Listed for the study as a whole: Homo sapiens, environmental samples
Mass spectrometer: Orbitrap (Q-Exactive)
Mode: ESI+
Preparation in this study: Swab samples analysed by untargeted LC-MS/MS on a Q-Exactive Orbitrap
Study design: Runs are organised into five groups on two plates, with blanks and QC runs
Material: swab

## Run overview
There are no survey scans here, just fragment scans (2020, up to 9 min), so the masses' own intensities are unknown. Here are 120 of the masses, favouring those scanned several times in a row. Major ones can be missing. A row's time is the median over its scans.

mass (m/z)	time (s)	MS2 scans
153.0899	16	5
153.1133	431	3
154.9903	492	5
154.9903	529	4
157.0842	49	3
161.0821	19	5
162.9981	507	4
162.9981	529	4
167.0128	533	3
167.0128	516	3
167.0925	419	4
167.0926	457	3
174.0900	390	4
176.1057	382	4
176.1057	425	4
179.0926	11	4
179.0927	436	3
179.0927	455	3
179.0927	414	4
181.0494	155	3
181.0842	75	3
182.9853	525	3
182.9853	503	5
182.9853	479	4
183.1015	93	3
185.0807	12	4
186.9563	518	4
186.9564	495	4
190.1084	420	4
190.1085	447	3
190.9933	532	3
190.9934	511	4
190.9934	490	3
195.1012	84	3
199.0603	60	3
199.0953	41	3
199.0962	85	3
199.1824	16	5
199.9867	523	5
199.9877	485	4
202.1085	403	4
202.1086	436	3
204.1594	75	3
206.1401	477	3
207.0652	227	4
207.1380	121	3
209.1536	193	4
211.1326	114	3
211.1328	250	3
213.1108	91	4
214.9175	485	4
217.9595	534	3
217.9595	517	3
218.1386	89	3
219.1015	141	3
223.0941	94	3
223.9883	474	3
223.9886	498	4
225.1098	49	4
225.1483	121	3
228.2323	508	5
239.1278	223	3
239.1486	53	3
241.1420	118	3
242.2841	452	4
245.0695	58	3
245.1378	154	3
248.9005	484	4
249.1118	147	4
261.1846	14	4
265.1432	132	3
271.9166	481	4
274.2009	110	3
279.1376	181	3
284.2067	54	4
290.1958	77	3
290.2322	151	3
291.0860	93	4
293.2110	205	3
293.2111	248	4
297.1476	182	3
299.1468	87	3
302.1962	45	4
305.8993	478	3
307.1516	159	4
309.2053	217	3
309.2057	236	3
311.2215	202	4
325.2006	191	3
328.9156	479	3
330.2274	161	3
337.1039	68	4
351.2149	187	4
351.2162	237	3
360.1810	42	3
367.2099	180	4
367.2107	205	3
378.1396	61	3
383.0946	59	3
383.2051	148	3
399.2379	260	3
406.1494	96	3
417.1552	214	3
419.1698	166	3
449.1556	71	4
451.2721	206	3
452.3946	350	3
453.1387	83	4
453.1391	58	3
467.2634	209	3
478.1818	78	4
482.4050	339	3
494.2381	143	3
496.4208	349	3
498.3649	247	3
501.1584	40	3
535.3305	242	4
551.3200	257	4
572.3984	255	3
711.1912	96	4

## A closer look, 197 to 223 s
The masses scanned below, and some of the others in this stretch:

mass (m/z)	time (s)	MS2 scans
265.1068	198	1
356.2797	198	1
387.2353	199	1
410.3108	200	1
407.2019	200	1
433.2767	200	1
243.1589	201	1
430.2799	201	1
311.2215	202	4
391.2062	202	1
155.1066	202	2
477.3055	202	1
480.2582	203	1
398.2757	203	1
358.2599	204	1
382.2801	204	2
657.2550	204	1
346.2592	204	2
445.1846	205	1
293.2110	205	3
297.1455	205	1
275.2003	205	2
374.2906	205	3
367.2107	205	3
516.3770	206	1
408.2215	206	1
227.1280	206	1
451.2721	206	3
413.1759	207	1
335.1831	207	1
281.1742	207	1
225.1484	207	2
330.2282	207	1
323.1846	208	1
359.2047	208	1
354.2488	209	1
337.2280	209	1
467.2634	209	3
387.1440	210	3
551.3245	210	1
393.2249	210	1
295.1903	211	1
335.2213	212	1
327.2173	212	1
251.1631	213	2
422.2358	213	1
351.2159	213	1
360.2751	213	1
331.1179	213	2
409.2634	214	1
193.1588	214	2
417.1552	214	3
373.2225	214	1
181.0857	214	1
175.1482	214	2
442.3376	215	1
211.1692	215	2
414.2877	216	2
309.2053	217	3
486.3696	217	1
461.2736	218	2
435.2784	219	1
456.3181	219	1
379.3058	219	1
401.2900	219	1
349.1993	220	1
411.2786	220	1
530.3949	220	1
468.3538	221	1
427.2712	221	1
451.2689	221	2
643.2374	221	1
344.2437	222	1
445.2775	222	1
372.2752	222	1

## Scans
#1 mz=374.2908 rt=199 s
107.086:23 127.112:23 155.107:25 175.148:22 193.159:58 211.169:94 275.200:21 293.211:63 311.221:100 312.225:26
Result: Best ion formula, uncertain: C20H40NO5+. This scan alone may not settle the call. Confidence 0.86.
Fragment ions:
311.221 C18H31O4+
293.211 C18H29O3+
275.200 C18H27O2+
211.169 C13H23O2+
193.159 C13H21O+
175.148 C13H19+
155.107 C9H15O2+
127.112 C8H15O+
107.086 C8H11+

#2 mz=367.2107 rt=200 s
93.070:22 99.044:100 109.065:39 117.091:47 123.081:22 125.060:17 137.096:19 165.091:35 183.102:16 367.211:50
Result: Best ion formula, uncertain: C20H31O6+. This scan alone may not settle the call. Confidence 0.89.
Fragment ions:
367.211 precursor
183.102 C10H15O3+
165.091 C10H13O2+
137.096 C9H13O+
125.060 C7H9O2+
117.091 C6H13O2+
109.065 C7H9O+
99.044 C5H7O2+
93.070 C7H9+

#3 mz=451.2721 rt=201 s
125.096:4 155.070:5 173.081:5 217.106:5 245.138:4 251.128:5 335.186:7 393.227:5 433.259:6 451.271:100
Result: Fragments with one fitting formula: 155.070 C8H11O3+. Formula: undetermined. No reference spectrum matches.

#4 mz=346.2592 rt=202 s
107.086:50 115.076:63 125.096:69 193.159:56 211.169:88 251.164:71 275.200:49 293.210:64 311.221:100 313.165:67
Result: Best ion formula, uncertain: C18H36NO5+. Confidence 0.78.
Fragment ions:
311.221 C18H31O4+ (H2O + NH3 lost)
293.210 C18H29O3+ (2 H2O + NH3 lost)
275.200 C18H27O2+
251.164 C15H23O3+
211.169 C13H23O2+
115.076 C6H11O2+
107.086 C8H11+

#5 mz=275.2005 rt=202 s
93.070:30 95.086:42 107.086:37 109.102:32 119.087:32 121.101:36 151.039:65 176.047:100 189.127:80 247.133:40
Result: Composition C18H27O2+; not identified further.

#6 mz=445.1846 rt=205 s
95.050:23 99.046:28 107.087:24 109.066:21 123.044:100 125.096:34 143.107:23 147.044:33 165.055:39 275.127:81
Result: Fragments with one fitting formula: 143.107 C8H15O2+, 123.044 C7H7O2+, 95.050 C6H7O+. Formula: undetermined. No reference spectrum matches.

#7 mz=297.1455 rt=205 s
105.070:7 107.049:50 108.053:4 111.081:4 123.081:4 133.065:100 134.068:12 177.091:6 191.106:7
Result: Best ion formula, uncertain: C17H22NaO3+. Another ion of the same compound would help confirm this. Confidence 0.61.
Fragment ions:
191.106 C12H15O2+
177.091 C11H13O2+
133.065 C9H9O+
107.049 C7H7O+
105.070 C8H9+

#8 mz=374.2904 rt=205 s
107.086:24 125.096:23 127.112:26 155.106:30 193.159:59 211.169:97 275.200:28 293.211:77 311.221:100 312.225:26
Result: Best ion formula, uncertain: C20H40NO5+. This scan alone may not settle the call. Confidence 0.85.
Fragment ions:
311.221 C18H31O4+
293.211 C18H29O3+
275.200 C18H27O2+
211.169 C13H23O2+
193.159 C13H21O+
155.106 C9H15O2+
127.112 C8H15O+
107.086 C8H11+

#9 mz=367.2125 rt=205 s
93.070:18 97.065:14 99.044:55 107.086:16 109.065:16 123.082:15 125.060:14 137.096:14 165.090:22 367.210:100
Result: Best ion formula, uncertain: C20H31O6+. Confidence 0.67.
Fragment ions:
367.210 precursor
165.090 C10H13O2+
137.096 C9H13O+
125.060 C7H9O2+
109.065 C7H9O+
107.086 C8H11+
99.044 C5H7O2+
97.065 C6H9O+
93.070 C7H9+

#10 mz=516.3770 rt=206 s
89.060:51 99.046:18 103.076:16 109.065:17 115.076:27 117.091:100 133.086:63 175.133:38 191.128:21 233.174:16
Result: Ion C24H54NO10+, likely [M+NH4]+ of C24H50O10; structure open. Confidence 0.96.
Fragment ions:
233.174 C12H25O4+
191.128 C9H19O4+
175.133 C9H19O3+
133.086 C6H13O3+
117.091 C6H13O2+
115.076 C6H11O2+
109.065 C7H9O+
103.076 C5H11O2+
89.060 C4H9O2+

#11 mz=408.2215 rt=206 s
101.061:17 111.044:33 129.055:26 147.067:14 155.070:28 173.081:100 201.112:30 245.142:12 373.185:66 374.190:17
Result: Precursor loses H2O + NH3 to 373.185. Fragments with one fitting formula: 129.055 C6H9O3+, 111.044 C6H7O2+. Candidate ion formulas, none certain: C18H34NO9+ 0.24. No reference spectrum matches.

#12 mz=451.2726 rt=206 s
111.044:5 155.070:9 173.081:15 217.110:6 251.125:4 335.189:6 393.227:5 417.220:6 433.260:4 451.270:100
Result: Fragments with one fitting formula: 155.070 C8H11O3+, 111.044 C6H7O2+. Formula: undetermined. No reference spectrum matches.

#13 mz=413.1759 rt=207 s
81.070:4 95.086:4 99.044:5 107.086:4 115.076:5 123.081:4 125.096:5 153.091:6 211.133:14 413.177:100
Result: Fragments with one fitting formula: 115.076 C6H11O2+, 107.086 C8H11+, 99.044 C5H7O2+, 95.086 C7H11+, 81.070 C6H9+. Candidate ion formulas, none certain: C15H29N2O11+ 0.35. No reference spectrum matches.

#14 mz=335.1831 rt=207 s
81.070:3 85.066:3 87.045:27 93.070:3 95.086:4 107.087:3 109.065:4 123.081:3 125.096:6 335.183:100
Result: Ion C17H28NaO5+, likely [M+Na]+ of C17H28O5; structure open. This scan alone may not settle the call. Confidence 0.75.
Fragment ions:
335.183 precursor
109.065 C7H9O+
95.086 C7H11+
93.070 C7H9+
87.045 C4H7O2+
81.070 C6H9+

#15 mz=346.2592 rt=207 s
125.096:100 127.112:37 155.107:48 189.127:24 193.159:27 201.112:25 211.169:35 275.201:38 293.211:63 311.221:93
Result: Ion C18H36NO5+, likely [M+NH4]+ of C18H32O5; structure open. Confidence 0.89.
Fragment ions:
311.221 C18H31O4+ (H2O + NH3 lost)
293.211 C18H29O3+ (2 H2O + NH3 lost)
275.201 C18H27O2+
211.169 C13H23O2+
201.112 C10H17O4+
189.127 C13H17O+
155.107 C9H15O2+
127.112 C8H15O+

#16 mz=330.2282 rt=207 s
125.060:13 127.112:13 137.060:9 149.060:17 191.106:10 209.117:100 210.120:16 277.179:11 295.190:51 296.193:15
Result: Elutes with scan 14, and together they fit one molecule, C17H28O5, as [M+Na]+ there and [M+NH4]+ here. The ion is then C17H32NO5+.

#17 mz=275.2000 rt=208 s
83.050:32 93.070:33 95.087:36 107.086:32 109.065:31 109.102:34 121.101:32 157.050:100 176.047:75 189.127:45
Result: Composition C18H27O2+; not identified further.

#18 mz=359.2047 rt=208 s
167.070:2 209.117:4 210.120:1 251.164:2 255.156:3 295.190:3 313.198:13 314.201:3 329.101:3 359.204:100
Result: Precursor loses CH2O2 + H2O to 295.190. Formula: undetermined. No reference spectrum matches.

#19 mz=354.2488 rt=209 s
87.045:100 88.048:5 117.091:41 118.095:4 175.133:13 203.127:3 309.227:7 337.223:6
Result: Candidate ion formulas, none certain: C16H36NO7+ 0.85. The first would be C16H32O7 as [M+NH4]+. Under C16H36NO7+: fragments: 337.223 C16H33O7+, 309.227 C15H33O6+, 175.133 C9H19O3+, 117.091 C6H13O2+, 87.045 C4H7O2+. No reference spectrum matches.

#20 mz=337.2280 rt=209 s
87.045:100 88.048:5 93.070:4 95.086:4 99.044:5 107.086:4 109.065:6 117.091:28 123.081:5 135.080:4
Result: Fragments with one fitting formula: 117.091 C6H13O2+, 109.065 C7H9O+, 99.044 C5H7O2+, 87.045 C4H7O2+. Formula: undetermined. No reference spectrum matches.

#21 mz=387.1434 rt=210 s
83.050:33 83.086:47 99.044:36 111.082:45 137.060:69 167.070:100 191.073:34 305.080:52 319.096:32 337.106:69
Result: Ion C21H23O7+, likely [M+H]+ of C21H22O7; structure open. Confidence 0.72.
Fragment ions:
337.106 C20H17O5+
319.096 C20H15O4+
305.080 C19H13O4+
167.070 C9H11O3+
137.060 C8H9O2+
99.044 C5H7O2+
83.086 C6H11+
83.050 C5H7O+
Candidates for C21H22O7 [M+H]+, with the chance of each:
0.19 COc1cc(C2Oc3c(OC)cc(C=CC=O)cc3C2CO)cc(OC)c1O
0.06 COc1cc(CC2C(=O)OCC2Cc2ccc3c(c2)OCO3)cc(OC)c1O
0.75 something else

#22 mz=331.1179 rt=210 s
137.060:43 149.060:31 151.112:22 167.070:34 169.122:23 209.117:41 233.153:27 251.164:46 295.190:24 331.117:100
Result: Composition C18H19O6+; not identified further. This scan alone may not settle the call. Confidence 0.91.
Fragment ions:
331.117 precursor
167.070 C9H11O3+
151.112 C10H15O+
149.060 C9H9O2+
137.060 C8H9O2+

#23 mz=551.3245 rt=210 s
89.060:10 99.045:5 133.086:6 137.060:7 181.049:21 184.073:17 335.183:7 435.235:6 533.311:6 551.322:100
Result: Fragments with one fitting formula: 133.086 C6H13O3+, 99.045 C5H7O2+, 89.060 C4H9O2+. Often a marker: 133.086 (polyethylene glycol unit), 89.060 (polyethylene glycol unit); isomers are possible. Formula: undetermined. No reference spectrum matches.

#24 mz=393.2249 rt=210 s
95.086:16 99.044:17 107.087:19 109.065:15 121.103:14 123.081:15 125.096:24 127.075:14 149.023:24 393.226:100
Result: Best ion formula, uncertain: C22H33O6+. This scan alone may not settle the call. Confidence 0.72.
Fragment ions:
393.226 precursor
149.023 C8H5O3+
127.075 C7H11O2+
109.065 C7H9O+
99.044 C5H7O2+
95.086 C7H11+

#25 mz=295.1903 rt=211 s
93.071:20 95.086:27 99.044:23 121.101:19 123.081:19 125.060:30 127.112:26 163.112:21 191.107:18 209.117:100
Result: Ion C17H27O4+, likely [M+H]+ of C17H26O4; structure open. Confidence 0.89.
Fragment ions:
209.117 C12H17O3+ (C5H10O lost)
191.107 C12H15O2+
163.112 C11H15O+
127.112 C8H15O+
125.060 C7H9O2+
121.101 C9H13+
99.044 C5H7O2+
95.086 C7H11+

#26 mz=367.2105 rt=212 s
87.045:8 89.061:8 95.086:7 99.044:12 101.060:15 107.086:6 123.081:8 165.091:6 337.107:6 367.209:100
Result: Fragments with one fitting formula: 107.086 C8H11+, 101.060 C5H9O2+, 99.044 C5H7O2+, 95.086 C7H11+. Formula: undetermined. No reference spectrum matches.

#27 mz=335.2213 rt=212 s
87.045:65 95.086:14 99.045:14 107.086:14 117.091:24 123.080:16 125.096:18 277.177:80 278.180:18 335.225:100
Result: Fragments with one fitting formula: 117.091 C6H13O2+, 107.086 C8H11+, 99.045 C5H7O2+, 95.086 C7H11+, 87.045 C4H7O2+. Formula: undetermined. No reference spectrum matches.

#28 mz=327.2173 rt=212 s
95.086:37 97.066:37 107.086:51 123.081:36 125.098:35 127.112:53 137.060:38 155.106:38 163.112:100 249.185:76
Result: Ion C18H31O5+, likely [M+H]+ of C18H30O5; structure open. Confidence 0.83.
Fragment ions:
249.185 C16H25O2+ (C2H6O3 lost)
163.112 C11H15O+
155.106 C9H15O2+
137.060 C8H9O2+
127.112 C8H15O+
107.086 C8H11+
95.086 C7H11+

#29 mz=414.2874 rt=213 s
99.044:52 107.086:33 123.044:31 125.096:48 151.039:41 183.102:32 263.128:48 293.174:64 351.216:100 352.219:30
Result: Fragments with one fitting formula: 123.044 C7H7O2+, 107.086 C8H11+, 99.044 C5H7O2+. Formula: undetermined. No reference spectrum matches.

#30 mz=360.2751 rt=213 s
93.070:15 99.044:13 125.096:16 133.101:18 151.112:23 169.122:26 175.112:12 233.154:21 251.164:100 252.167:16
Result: Best ion formula, uncertain: C19H38NO5+. This spectrum alone may not be enough to confirm it. Confidence 0.55.
Fragment ions:
175.112 C12H15O+
169.122 C10H17O2+
151.112 C10H15O+
133.101 C10H13+
99.044 C5H7O2+
93.070 C7H9+

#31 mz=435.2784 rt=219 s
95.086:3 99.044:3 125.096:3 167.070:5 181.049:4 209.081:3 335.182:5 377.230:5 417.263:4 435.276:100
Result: Fragments with one fitting formula: 99.044 C5H7O2+, 95.086 C7H11+. Formula: undetermined. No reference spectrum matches.

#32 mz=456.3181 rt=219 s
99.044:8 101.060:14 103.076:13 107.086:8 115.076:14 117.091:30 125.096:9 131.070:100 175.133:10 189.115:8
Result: Ion C21H46NO9+, likely [M+NH4]+ of C21H42O9; structure open. Confidence 0.84. Likely class: Organooxygen compounds. This scan alone may not settle the call.
Fragment ions:
175.133 C9H19O3+
131.070 C6H11O3+
117.091 C6H13O2+
115.076 C6H11O2+
107.086 C8H11+
103.076 C5H11O2+
101.060 C5H9O2+
99.044 C5H7O2+
Candidates for C21H42O9 [M+NH4]+, with the chance of each:
0.15 CC(O)COC(C)COC(C)COC(C)COC(C)COC(C)COC(C)C(=O)O (in silico)
0.06 CC(O)COC(C)COC(C)COC(C)COC(C)COC(C)COCCC(=O)O
0.79 something else

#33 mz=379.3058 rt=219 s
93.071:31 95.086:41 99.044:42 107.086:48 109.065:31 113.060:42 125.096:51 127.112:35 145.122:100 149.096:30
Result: Candidate ion formulas, none certain: C20H43O6+ 0.52. The first would be C20H42O6 as [M+H]+. Under C20H43O6+: fragment formulas: 149.096 C10H13O+, 145.122 C8H17O2+, 127.112 C8H15O+, 113.060 C6H9O2+, 109.065 C7H9O+, 107.086 C8H11+, 99.044 C5H7O2+, 95.086 C7H11+. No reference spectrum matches.

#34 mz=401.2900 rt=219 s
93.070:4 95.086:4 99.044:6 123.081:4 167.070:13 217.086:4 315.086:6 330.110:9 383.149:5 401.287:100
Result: Fragments with one fitting formula: 99.044 C5H7O2+, 95.086 C7H11+, 93.070 C7H9+. Formula: undetermined. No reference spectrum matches.

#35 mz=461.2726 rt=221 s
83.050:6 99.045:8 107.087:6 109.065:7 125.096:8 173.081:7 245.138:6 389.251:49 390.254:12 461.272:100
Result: Elutes with scan 32, and the two masses fit one molecule, C21H42O9, as [M+NH4]+ there and [M+Na]+ here. That would make the ion C21H42NaO9+.
Fragment ions:
461.272 precursor
389.251 C18H38NaO7+ (C3H4O2 lost)
245.138 C12H21O5+
173.081 C8H13O4+
109.065 C7H9O+
99.045 C5H7O2+
83.050 C5H7O+
Candidates for C21H42O9 [M+Na]+, with the chance of each:
0.17 CC(O)COC(C)COC(C)COC(C)COC(C)COC(C)COCCC(=O)O
0.08 CC(O)COC(C)COC(C)COC(C)COC(C)COC(C)COC(C)C(=O)O (in silico)
0.75 something else

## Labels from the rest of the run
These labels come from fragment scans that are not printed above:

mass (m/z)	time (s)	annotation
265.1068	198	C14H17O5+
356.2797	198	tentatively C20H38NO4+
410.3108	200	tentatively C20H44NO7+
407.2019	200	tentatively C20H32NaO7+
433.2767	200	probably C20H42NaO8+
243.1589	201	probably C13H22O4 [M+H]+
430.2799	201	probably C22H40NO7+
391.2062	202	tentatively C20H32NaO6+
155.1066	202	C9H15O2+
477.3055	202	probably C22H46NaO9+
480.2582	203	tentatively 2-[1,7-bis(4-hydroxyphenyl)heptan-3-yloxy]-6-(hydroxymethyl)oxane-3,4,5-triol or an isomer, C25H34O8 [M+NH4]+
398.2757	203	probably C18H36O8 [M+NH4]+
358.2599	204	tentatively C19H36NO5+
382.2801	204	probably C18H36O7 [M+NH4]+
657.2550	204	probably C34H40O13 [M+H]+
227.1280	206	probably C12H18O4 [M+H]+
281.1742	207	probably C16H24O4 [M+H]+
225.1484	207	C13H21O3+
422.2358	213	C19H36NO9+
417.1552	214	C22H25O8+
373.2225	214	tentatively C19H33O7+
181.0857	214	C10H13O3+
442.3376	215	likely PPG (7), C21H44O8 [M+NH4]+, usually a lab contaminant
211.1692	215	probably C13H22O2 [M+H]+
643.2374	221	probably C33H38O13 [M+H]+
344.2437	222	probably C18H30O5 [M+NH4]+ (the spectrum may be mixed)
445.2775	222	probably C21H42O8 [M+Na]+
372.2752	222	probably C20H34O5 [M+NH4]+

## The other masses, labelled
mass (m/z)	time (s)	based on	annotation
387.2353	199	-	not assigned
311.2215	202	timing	probably [M+H-H2O]+ of the molecule that gives 346.2592 (C18H32O5)
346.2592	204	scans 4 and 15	probably C18H32O5 [M+NH4]+
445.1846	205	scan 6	not assigned
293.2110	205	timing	probably [M+H-2H2O]+ of the molecule that gives 346.2592 (C18H32O5)
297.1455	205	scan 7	tentatively C17H22NaO3+
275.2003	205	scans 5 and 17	probably C18H27O2+
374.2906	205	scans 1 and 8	tentatively C20H40NO5+
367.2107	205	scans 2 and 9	tentatively C20H31O6+
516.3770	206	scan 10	probably C24H50O10 [M+NH4]+
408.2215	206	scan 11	not assigned
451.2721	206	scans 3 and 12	not assigned
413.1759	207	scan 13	not assigned
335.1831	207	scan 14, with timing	probably [M+Na]+ of the molecule that gives 330.2282 (C17H28O5)
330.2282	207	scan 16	probably C17H28O5 [M+NH4]+ (the spectrum may be mixed)
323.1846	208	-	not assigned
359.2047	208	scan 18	not assigned
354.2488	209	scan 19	not assigned
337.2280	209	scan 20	not assigned
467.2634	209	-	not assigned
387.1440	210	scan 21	probably C21H22O7 [M+H]+
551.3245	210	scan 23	not assigned
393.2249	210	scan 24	tentatively C22H33O6+
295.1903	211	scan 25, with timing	probably [M+H-H2O]+ of the molecule that gives 330.2282 (C17H28O5)
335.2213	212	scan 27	not assigned
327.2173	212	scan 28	probably C18H30O5 [M+H]+
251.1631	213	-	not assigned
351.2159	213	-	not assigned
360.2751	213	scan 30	tentatively C19H38NO5+
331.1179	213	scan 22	probably C18H19O6+
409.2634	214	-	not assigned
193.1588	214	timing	probably [M+H-H2O]+ of the molecule that gives 211.1692 (C13H22O2)
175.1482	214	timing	probably [M+H-2H2O]+ of the molecule that gives 211.1692 (C13H22O2)
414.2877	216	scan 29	not assigned
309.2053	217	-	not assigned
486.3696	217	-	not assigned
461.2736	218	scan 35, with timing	probably [M+Na]+ of the molecule that gives 456.3181 (C21H42O9)
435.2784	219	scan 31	not assigned
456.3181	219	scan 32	probably C21H42O9 [M+NH4]+
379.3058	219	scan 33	not assigned
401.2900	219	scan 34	not assigned
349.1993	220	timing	probably [M+Na]+ of the molecule that gives 344.2437 (C18H30O5)
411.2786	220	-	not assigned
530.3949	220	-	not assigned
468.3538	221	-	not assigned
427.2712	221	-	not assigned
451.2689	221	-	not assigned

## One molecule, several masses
- At 204 s, 3 masses probably come from one molecule, C18H32O5: 346.2592 [M+NH4]+, 311.2215 [M+H-H2O]+ and 293.2110 [M+H-2H2O]+.
- At 207 s, 3 masses probably come from one molecule, C17H28O5: 330.2282 [M+NH4]+, 335.1831 [M+Na]+ and 295.1903 [M+H-H2O]+.
- At 215 s, 3 masses probably come from one molecule, C13H22O2: 211.1692 [M+H]+, 193.1588 [M+H-H2O]+ and 175.1482 [M+H-2H2O]+.
- At 219 s, 2 masses probably come from one molecule, C21H42O9: 456.3181 [M+NH4]+ and 461.2736 [M+Na]+.
- At 222 s, 2 masses probably come from one molecule, C18H30O5: 344.2437 [M+NH4]+ and 349.1993 [M+Na]+.